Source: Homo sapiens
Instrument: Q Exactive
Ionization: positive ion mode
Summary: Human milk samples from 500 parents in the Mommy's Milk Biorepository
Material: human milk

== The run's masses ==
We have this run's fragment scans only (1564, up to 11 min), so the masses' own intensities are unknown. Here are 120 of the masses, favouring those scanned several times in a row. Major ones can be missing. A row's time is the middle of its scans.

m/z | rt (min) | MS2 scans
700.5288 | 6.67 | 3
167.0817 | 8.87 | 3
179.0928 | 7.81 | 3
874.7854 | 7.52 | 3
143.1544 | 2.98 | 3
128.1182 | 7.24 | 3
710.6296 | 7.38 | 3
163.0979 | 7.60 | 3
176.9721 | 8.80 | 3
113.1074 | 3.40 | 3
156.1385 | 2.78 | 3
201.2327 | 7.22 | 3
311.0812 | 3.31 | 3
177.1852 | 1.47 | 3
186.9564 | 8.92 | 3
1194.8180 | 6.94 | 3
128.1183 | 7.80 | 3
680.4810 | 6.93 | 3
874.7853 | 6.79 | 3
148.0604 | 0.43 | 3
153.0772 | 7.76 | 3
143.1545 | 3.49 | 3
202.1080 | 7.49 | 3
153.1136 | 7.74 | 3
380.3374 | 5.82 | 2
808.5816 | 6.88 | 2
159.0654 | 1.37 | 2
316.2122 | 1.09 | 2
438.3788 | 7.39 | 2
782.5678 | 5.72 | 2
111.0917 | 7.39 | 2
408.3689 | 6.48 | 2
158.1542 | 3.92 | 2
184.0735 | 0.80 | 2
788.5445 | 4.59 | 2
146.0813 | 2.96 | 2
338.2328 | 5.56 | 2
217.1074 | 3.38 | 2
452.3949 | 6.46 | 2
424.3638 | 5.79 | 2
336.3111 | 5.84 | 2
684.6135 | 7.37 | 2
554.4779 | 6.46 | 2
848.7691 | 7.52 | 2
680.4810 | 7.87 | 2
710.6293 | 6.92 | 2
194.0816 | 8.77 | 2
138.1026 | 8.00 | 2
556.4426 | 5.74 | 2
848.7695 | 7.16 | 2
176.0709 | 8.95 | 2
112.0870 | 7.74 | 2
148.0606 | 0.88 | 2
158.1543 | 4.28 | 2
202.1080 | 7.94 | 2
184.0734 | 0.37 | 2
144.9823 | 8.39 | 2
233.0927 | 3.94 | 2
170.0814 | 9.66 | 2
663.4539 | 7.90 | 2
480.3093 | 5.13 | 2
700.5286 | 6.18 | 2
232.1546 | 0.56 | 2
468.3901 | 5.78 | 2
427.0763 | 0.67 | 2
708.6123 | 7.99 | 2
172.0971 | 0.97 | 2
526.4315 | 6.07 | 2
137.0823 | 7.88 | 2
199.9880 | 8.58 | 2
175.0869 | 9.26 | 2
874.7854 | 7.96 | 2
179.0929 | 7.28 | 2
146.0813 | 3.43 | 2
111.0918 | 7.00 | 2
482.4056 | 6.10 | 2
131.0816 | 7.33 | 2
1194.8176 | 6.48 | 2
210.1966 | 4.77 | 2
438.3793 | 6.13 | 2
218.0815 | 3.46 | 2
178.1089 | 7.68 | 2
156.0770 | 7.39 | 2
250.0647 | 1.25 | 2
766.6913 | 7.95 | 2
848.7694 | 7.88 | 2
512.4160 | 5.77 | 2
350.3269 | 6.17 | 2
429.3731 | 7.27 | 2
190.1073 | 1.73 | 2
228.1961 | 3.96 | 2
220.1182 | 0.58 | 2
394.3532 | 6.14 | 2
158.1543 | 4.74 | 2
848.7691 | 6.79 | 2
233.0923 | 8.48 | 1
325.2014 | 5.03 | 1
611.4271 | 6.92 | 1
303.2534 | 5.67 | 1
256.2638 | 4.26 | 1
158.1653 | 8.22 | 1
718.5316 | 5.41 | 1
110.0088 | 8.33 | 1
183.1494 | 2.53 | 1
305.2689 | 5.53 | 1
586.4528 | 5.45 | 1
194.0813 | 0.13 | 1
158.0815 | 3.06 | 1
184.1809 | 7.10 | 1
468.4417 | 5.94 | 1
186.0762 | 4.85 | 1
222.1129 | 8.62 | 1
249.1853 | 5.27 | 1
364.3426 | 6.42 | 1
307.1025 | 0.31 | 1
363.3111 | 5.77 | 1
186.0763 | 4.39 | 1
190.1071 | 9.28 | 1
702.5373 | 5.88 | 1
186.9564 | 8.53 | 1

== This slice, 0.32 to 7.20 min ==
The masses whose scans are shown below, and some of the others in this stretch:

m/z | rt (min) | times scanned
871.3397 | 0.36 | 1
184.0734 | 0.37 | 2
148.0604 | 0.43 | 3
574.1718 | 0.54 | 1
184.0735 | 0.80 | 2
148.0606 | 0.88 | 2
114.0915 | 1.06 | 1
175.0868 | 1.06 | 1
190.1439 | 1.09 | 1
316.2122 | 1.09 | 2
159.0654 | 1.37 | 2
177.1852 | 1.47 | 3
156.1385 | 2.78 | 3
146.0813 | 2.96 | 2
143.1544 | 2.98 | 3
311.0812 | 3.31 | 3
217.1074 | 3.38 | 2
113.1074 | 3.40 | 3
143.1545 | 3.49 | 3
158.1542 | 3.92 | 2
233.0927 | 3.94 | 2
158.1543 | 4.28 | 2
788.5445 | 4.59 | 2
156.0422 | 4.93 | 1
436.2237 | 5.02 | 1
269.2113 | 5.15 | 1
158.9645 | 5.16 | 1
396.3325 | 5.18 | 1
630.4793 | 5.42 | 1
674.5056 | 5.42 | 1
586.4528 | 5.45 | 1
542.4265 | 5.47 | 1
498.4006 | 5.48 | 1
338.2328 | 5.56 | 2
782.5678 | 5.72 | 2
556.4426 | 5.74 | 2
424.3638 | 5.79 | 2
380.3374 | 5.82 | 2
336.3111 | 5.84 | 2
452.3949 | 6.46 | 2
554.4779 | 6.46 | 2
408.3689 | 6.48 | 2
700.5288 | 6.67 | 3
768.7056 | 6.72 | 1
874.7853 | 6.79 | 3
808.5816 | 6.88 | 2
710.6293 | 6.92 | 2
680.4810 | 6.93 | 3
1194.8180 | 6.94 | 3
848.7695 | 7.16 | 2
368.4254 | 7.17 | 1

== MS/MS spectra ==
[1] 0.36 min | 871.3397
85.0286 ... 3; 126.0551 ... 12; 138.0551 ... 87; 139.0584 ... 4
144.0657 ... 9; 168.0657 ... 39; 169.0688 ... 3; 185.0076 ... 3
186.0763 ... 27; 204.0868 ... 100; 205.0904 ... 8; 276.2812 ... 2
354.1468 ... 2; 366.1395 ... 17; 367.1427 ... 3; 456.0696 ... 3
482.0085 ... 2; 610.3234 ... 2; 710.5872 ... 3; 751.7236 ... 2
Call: Tentative composition C32H59N2O25+. Estimated probability 0.61.
Chance of each structure for C32H55NO25 [M+NH4]+:
  6% Lacto-N-fucopentaose-2, CC(=O)NC1C(OC2C(O)C(CO)OC(OC(C(O)CO)C(O)C(O)C=O)C2O)OC(CO)C(OC2OC(C)C(O)C(O)C2O)C1OC1OC(CO)C(O)C(O)C1O
  5% CC(=O)NC1C(OC2C(O)C(CO)OC(OC(C(O)CO)C(O)C(O)C=O)C2O)OC(CO)C(OC2OC(CO)C(O)C(O)C2OC2OC(C)C(O)C(O)C2O)C1O
  4% CC(=O)NC1C(OC2C(CO)OC(OC3C(CO)OC(O)C(O)C3O)C(O)C2O)OC(CO)C(OC2OC(CO)C(O)C(O)C2O)C1OC1OC(C)C(O)C(O)C1O
  4% CC(=O)NC1C(OC2C(O)C(CO)OC(OC3C(CO)OC(O)C(O)C3O)C2O)OC(CO)C(OC2OC(CO)C(O)C(O)C2OC2OC(C)C(O)C(O)C2O)C1O
  81% something else
Peaks:
  366.1395 C14H24NO10+
  204.0868 C8H14NO5+
  186.0763 C8H12NO4+
  168.0657 C8H10NO3+
  144.0657 C6H10NO3+
  138.0551 C7H8NO2+
  126.0551 C6H8NO2+

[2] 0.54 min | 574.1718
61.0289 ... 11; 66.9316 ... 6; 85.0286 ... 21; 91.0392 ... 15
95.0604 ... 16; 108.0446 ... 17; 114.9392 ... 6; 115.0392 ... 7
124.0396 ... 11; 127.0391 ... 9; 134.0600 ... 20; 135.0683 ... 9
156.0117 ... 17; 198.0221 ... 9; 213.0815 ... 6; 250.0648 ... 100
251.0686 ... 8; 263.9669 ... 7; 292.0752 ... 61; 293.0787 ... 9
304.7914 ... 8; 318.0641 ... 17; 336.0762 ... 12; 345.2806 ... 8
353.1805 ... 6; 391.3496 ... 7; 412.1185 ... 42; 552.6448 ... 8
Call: Losses from the precursor: C6H10O5 to 412.1185, C12H20O10 to 250.0648. By mass alone: 127.0391 C6H7O3+, 124.0396 C6H6NO2+, 115.0392 C5H7O3+, 108.0446 C6H6NO+, 95.0604 C5H7N2+, 91.0392 C3H7O3+, 85.0286 C4H5O2+, 61.0289 C2H5O2+. Ranked ion formulas (unconfirmed): C24H28N7O8S+, score 0.16.

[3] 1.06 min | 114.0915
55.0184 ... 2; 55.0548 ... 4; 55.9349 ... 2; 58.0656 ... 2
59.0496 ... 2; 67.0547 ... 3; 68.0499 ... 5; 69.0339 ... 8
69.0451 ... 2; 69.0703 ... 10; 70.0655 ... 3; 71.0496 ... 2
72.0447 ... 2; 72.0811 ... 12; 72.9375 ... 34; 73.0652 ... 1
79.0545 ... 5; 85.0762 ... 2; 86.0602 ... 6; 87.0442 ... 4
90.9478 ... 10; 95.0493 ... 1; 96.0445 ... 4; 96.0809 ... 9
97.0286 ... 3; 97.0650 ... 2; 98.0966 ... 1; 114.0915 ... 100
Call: C6H12NO+; most likely C6H11NO as [M+H]+. No structure assigned. Estimated probability 0.80.
Chance of each structure for C6H11NO [M+H]+:
  13% Caprolactam, OC1=NCCCCC1
  5% 3-iminohexan-2-one, CCCC(=N)C(C)=O
  82% something else
Peaks:
  114.0915 C6H12NO+ precursor
  97.0650 C6H9O+
  96.0809 C6H10N+
  86.0602 C4H8NO+
  79.0545 C6H7+
  72.0811 C4H10N+
  72.0447 C3H6NO+
  71.0496 C4H7O+
  70.0655 C4H8N+
  69.0703 C5H9+
  69.0339 C4H5O+
  68.0499 C4H6N+
  67.0547 C5H7+
  59.0496 C3H7O+
  58.0656 C3H8N+
  55.0548 C4H7+
  55.0184 C3H3O+

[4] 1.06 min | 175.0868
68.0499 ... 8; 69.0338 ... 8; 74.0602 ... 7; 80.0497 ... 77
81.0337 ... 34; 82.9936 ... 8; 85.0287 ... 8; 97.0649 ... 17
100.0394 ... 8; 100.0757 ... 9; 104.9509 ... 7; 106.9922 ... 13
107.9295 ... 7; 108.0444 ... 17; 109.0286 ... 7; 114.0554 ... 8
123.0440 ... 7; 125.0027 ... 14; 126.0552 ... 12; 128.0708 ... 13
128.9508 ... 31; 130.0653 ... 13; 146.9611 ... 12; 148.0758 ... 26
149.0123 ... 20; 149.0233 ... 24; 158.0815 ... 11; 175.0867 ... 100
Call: Tentative composition C10H11N2O+. Estimated probability 0.81.
Peaks:
  175.0867 C10H11N2O+ precursor
  148.0758 C9H10NO+
  130.0653 C9H8N+
  108.0444 C6H6NO+
  97.0649 C6H9O+
  81.0337 C5H5O+
  80.0497 C5H6N+
  69.0338 C4H5O+
  68.0499 C4H6N+

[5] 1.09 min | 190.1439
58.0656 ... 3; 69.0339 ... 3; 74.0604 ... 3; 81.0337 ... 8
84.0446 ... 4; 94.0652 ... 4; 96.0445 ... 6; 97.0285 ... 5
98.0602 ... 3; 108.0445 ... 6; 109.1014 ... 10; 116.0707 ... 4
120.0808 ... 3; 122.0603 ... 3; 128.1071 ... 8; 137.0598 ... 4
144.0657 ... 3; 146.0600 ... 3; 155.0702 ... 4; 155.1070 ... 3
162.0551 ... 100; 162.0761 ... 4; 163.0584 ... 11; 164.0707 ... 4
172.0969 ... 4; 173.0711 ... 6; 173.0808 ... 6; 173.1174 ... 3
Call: C9H20NO3+; most likely C9H16O3 as [M+NH4]+. No structure assigned. Much of the strong signal is not assigned to this ion.

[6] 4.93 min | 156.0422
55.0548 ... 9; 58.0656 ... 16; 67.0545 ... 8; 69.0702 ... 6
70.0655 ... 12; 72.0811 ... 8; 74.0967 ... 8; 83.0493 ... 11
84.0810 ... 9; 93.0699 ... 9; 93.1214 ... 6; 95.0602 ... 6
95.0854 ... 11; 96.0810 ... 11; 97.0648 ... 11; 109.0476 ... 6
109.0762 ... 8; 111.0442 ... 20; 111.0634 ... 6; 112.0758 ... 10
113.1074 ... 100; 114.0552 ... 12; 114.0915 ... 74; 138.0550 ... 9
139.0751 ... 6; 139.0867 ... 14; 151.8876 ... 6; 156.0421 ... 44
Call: Tentative composition C5H11KNO2+. This spectrum alone may not be enough to confirm it. Much of the strong signal is not assigned to this ion.

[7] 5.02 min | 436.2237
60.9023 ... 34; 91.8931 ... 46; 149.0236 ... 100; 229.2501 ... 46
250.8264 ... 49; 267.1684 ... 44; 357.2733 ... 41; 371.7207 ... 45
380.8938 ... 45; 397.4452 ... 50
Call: Tentative composition C25H30N3O4+. Much of the strong signal is not assigned to this ion.

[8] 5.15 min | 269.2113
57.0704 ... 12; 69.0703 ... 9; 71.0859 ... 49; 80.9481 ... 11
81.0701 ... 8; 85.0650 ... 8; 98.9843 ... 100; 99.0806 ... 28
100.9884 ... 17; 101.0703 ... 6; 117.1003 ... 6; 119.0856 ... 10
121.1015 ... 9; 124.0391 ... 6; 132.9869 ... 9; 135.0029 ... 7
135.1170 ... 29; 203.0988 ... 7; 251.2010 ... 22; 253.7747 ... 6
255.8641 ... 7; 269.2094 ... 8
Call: Tentative composition C16H29O3+. Estimated probability 0.58.
Peaks:
  269.2094 C16H29O3+ precursor
  251.2010 C16H27O2+
  135.1170 C10H15+
  121.1015 C9H13+
  119.0856 C9H11+
  99.0806 C6H11O+
  85.0650 C5H9O+
  81.0701 C6H9+
  71.0859 C5H11+
  69.0703 C5H9+
  57.0704 C4H9+

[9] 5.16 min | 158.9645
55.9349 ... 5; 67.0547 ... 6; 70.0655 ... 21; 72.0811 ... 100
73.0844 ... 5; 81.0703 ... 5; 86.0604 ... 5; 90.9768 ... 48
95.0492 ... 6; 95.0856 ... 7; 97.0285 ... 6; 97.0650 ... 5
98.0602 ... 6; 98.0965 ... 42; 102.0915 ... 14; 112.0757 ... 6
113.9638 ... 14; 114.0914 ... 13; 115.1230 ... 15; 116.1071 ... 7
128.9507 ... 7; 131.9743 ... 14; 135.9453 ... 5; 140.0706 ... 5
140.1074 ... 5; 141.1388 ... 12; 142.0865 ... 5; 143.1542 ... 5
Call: Reads as salt cluster ion. This scan alone may not settle the call. Estimated probability 0.78.

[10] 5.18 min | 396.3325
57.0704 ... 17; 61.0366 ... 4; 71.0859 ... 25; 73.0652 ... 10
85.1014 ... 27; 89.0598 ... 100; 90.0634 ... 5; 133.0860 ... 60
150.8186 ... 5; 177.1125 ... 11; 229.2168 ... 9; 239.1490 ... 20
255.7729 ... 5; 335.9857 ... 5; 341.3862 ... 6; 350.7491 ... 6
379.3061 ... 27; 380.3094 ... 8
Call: Tentatively 2-[2-[2-[2-(2-decoxyethoxy)ethoxy]ethoxy]ethoxy]ethanol, CCCCCCCCCCOCCOCCOCCOCCOCCO or a related isomer (C20H42O6, [M+NH4]+). Estimated probability 0.52. Likely class: Organooxygen compounds.
Peaks:
  379.3061 C20H43O6+
  239.1490 C10H23O6+
  177.1125 C8H17O4+
  133.0860 C6H13O3+
  89.0598 C4H9O2+
  85.1014 C6H13+
  73.0652 C4H9O+
  71.0859 C5H11+
  57.0704 C4H9+

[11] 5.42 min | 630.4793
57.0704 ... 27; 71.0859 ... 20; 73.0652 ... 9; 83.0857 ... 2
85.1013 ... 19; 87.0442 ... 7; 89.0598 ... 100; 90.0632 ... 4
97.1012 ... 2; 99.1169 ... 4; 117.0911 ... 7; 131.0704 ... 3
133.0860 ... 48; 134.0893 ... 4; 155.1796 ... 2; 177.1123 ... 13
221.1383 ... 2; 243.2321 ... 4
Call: Tentatively CCCCCCCCCCCOCCOCCOCCOCCOCCOCCOCCOCCOCCOCCO or a related isomer (C31H64O11, [M+NH4]+). Estimated probability 0.61.
Peaks:
  243.2321 C15H31O2+
  177.1123 C8H17O4+
  133.0860 C6H13O3+
  117.0911 C6H13O2+
  99.1169 C7H15+
  89.0598 C4H9O2+
  87.0442 C4H7O2+
  85.1013 C6H13+
  73.0652 C4H9O+
  71.0859 C5H11+
  57.0704 C4H9+

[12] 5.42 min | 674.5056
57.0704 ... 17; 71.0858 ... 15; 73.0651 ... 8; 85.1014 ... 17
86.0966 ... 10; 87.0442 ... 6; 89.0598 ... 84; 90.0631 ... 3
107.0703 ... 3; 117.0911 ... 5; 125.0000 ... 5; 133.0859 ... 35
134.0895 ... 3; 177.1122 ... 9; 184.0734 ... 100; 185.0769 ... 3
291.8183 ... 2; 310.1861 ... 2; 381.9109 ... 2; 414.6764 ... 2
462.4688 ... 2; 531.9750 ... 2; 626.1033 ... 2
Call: By mass alone: 133.0859 C6H13O3+, 117.0911 C6H13O2+, 89.0598 C4H9O2+, 87.0442 C4H7O2+, 86.0966 C5H12N+, 85.1014 C6H13+, 73.0651 C4H9O+, 71.0858 C5H11+, 57.0704 C4H9+. Possible markers: 133.0859 (polyethylene glycol unit), 89.0598 (polyethylene glycol unit).

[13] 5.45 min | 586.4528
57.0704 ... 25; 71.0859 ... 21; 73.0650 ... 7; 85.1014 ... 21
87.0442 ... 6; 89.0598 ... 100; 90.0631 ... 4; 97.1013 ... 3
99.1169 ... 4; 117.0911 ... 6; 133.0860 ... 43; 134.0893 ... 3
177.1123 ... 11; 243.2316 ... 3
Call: Tentatively CCCCCCCCCCCOCCOCCOCCOCCOCCOCCOCCOCCOCCO or a related isomer (C29H60O10, [M+NH4]+). Estimated probability 0.61.
Peaks:
  177.1123 C8H17O4+
  133.0860 C6H13O3+
  117.0911 C6H13O2+
  99.1169 C7H15+
  89.0598 C4H9O2+
  87.0442 C4H7O2+
  85.1014 C6H13+
  73.0650 C4H9O+
  71.0859 C5H11+
  57.0704 C4H9+

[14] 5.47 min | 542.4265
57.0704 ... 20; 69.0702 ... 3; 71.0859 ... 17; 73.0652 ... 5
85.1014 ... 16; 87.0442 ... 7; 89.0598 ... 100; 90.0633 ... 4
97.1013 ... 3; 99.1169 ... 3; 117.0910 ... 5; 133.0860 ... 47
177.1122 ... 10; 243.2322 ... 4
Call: Tentatively CCCCCCCCCCCOCCOCCOCCOCCOCCOCCOCCOCCO or a related isomer (C27H56O9, [M+NH4]+). Estimated probability 0.60. Likely class: Organooxygen compounds.
Peaks:
  177.1122 C8H17O4+
  133.0860 C6H13O3+
  117.0910 C6H13O2+
  89.0598 C4H9O2+
  87.0442 C4H7O2+
  85.1014 C6H13+
  73.0652 C4H9O+
  71.0859 C5H11+
  57.0704 C4H9+

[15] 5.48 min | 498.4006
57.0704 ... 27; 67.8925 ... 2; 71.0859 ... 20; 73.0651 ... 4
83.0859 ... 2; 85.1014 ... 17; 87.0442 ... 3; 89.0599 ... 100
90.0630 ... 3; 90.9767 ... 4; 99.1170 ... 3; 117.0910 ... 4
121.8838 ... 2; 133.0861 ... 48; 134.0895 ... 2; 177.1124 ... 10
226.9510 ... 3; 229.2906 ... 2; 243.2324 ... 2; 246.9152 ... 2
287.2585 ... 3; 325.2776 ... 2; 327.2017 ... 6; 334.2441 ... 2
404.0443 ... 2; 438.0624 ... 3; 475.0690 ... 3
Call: Tentatively CCCCCCCCCCCOCCOCCOCCOCCOCCOCCOCCO or a related isomer (C25H52O8, [M+NH4]+). Estimated probability 0.69.
Peaks:
  327.2017 C14H31O8+
  177.1124 C8H17O4+
  133.0861 C6H13O3+
  89.0599 C4H9O2+
  85.1014 C6H13+
  73.0651 C4H9O+
  71.0859 C5H11+
  57.0704 C4H9+

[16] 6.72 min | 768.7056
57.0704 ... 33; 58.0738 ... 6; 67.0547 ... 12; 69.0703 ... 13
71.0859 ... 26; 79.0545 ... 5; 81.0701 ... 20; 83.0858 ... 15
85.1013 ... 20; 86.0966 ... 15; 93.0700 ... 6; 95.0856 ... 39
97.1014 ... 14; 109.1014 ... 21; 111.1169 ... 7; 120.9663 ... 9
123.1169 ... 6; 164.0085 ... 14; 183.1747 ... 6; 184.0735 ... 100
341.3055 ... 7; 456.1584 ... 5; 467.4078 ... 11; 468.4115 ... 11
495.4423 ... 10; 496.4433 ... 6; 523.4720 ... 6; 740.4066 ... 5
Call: By mass alone: 123.1169 C9H15+, 111.1169 C8H15+, 109.1014 C8H13+, 97.1014 C7H13+, 95.0856 C7H11+, 93.0700 C7H9+, 86.0966 C5H12N+, 85.1013 C6H13+, 83.0858 C6H11+, 81.0701 C6H9+, 71.0859 C5H11+, 69.0703 C5H9+, 67.0547 C5H7+, 57.0704 C4H9+.

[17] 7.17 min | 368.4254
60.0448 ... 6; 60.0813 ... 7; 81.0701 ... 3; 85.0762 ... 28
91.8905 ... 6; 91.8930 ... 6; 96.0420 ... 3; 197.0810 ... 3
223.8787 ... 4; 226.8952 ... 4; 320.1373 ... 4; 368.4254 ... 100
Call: By mass alone: 85.0762 C4H9N2+, 81.0701 C6H9+, 60.0813 C3H10N+, 60.0448 C2H6NO+.

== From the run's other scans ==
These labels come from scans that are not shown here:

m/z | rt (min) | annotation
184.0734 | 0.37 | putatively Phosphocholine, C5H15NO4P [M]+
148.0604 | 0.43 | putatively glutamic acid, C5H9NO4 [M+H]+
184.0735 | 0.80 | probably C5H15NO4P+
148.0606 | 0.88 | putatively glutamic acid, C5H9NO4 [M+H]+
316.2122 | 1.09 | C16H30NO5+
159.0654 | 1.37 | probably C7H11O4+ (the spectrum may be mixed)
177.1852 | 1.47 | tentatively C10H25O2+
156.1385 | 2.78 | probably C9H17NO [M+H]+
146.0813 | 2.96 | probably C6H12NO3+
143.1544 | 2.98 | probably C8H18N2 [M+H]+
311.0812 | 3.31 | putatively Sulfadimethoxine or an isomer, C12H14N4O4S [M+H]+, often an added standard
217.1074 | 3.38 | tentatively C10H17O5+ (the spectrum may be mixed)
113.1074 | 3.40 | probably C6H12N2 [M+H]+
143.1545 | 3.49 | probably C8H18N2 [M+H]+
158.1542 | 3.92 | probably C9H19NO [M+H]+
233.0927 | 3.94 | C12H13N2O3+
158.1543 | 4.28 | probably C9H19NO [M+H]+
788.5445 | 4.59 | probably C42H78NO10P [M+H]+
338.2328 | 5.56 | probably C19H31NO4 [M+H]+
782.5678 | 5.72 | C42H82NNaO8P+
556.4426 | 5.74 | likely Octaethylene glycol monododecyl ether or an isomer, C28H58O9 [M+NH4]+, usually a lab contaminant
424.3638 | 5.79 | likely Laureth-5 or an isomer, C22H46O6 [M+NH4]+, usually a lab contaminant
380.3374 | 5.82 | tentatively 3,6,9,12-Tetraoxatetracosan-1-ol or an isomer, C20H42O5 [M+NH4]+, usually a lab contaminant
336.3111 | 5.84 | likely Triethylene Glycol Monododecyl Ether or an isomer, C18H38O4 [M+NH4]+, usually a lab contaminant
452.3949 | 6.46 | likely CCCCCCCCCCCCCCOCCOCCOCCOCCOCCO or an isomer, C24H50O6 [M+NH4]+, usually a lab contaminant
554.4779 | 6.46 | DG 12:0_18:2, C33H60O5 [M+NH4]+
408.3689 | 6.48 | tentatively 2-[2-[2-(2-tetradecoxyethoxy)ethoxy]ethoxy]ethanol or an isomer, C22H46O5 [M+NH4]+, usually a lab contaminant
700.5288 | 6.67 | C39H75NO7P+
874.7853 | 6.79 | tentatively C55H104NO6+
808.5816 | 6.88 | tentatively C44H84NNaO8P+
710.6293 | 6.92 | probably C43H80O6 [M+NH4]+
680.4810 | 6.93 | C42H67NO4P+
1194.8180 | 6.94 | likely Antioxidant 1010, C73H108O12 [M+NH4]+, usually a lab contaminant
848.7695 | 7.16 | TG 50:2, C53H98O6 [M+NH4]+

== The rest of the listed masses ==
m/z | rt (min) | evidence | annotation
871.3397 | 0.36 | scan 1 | tentatively C32H59N2O25+
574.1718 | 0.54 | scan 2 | unlabelled
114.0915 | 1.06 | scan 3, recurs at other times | probably C6H11NO [M+H]+ (perhaps background, or a peak's tail)
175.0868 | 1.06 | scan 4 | tentatively C10H11N2O+
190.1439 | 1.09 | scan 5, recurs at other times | probably C9H16O3 [M+NH4]+ (the spectrum may be mixed) (perhaps background, or a peak's tail)
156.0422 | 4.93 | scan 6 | tentatively C5H11KNO2+ (the spectrum may be mixed)
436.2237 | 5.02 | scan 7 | tentatively C25H30N3O4+ (the spectrum may be mixed)
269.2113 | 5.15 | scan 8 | tentatively C16H29O3+
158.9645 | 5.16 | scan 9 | probably a salt cluster ion
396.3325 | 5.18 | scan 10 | tentatively 2-[2-[2-[2-(2-decoxyethoxy)ethoxy]ethoxy]ethoxy]ethanol or an isomer, C20H42O6 [M+NH4]+, usually a lab contaminant
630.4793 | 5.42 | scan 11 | tentatively CCCCCCCCCCCOCCOCCOCCOCCOCCOCCOCCOCCOCCOCCO or an isomer, C31H64O11 [M+NH4]+, usually a lab contaminant
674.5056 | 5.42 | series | likely a PEG-type polymer or detergent, in a series 44.026 Da apart in neutral mass
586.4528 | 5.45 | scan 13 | tentatively CCCCCCCCCCCOCCOCCOCCOCCOCCOCCOCCOCCOCCO or an isomer, C29H60O10 [M+NH4]+, usually a lab contaminant
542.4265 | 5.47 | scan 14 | tentatively CCCCCCCCCCCOCCOCCOCCOCCOCCOCCOCCOCCO or an isomer, C27H56O9 [M+NH4]+, usually a lab contaminant
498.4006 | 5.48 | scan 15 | tentatively CCCCCCCCCCCOCCOCCOCCOCCOCCOCCOCCO or an isomer, C25H52O8 [M+NH4]+, usually a lab contaminant
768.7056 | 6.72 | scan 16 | unlabelled
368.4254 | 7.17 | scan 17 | unlabelled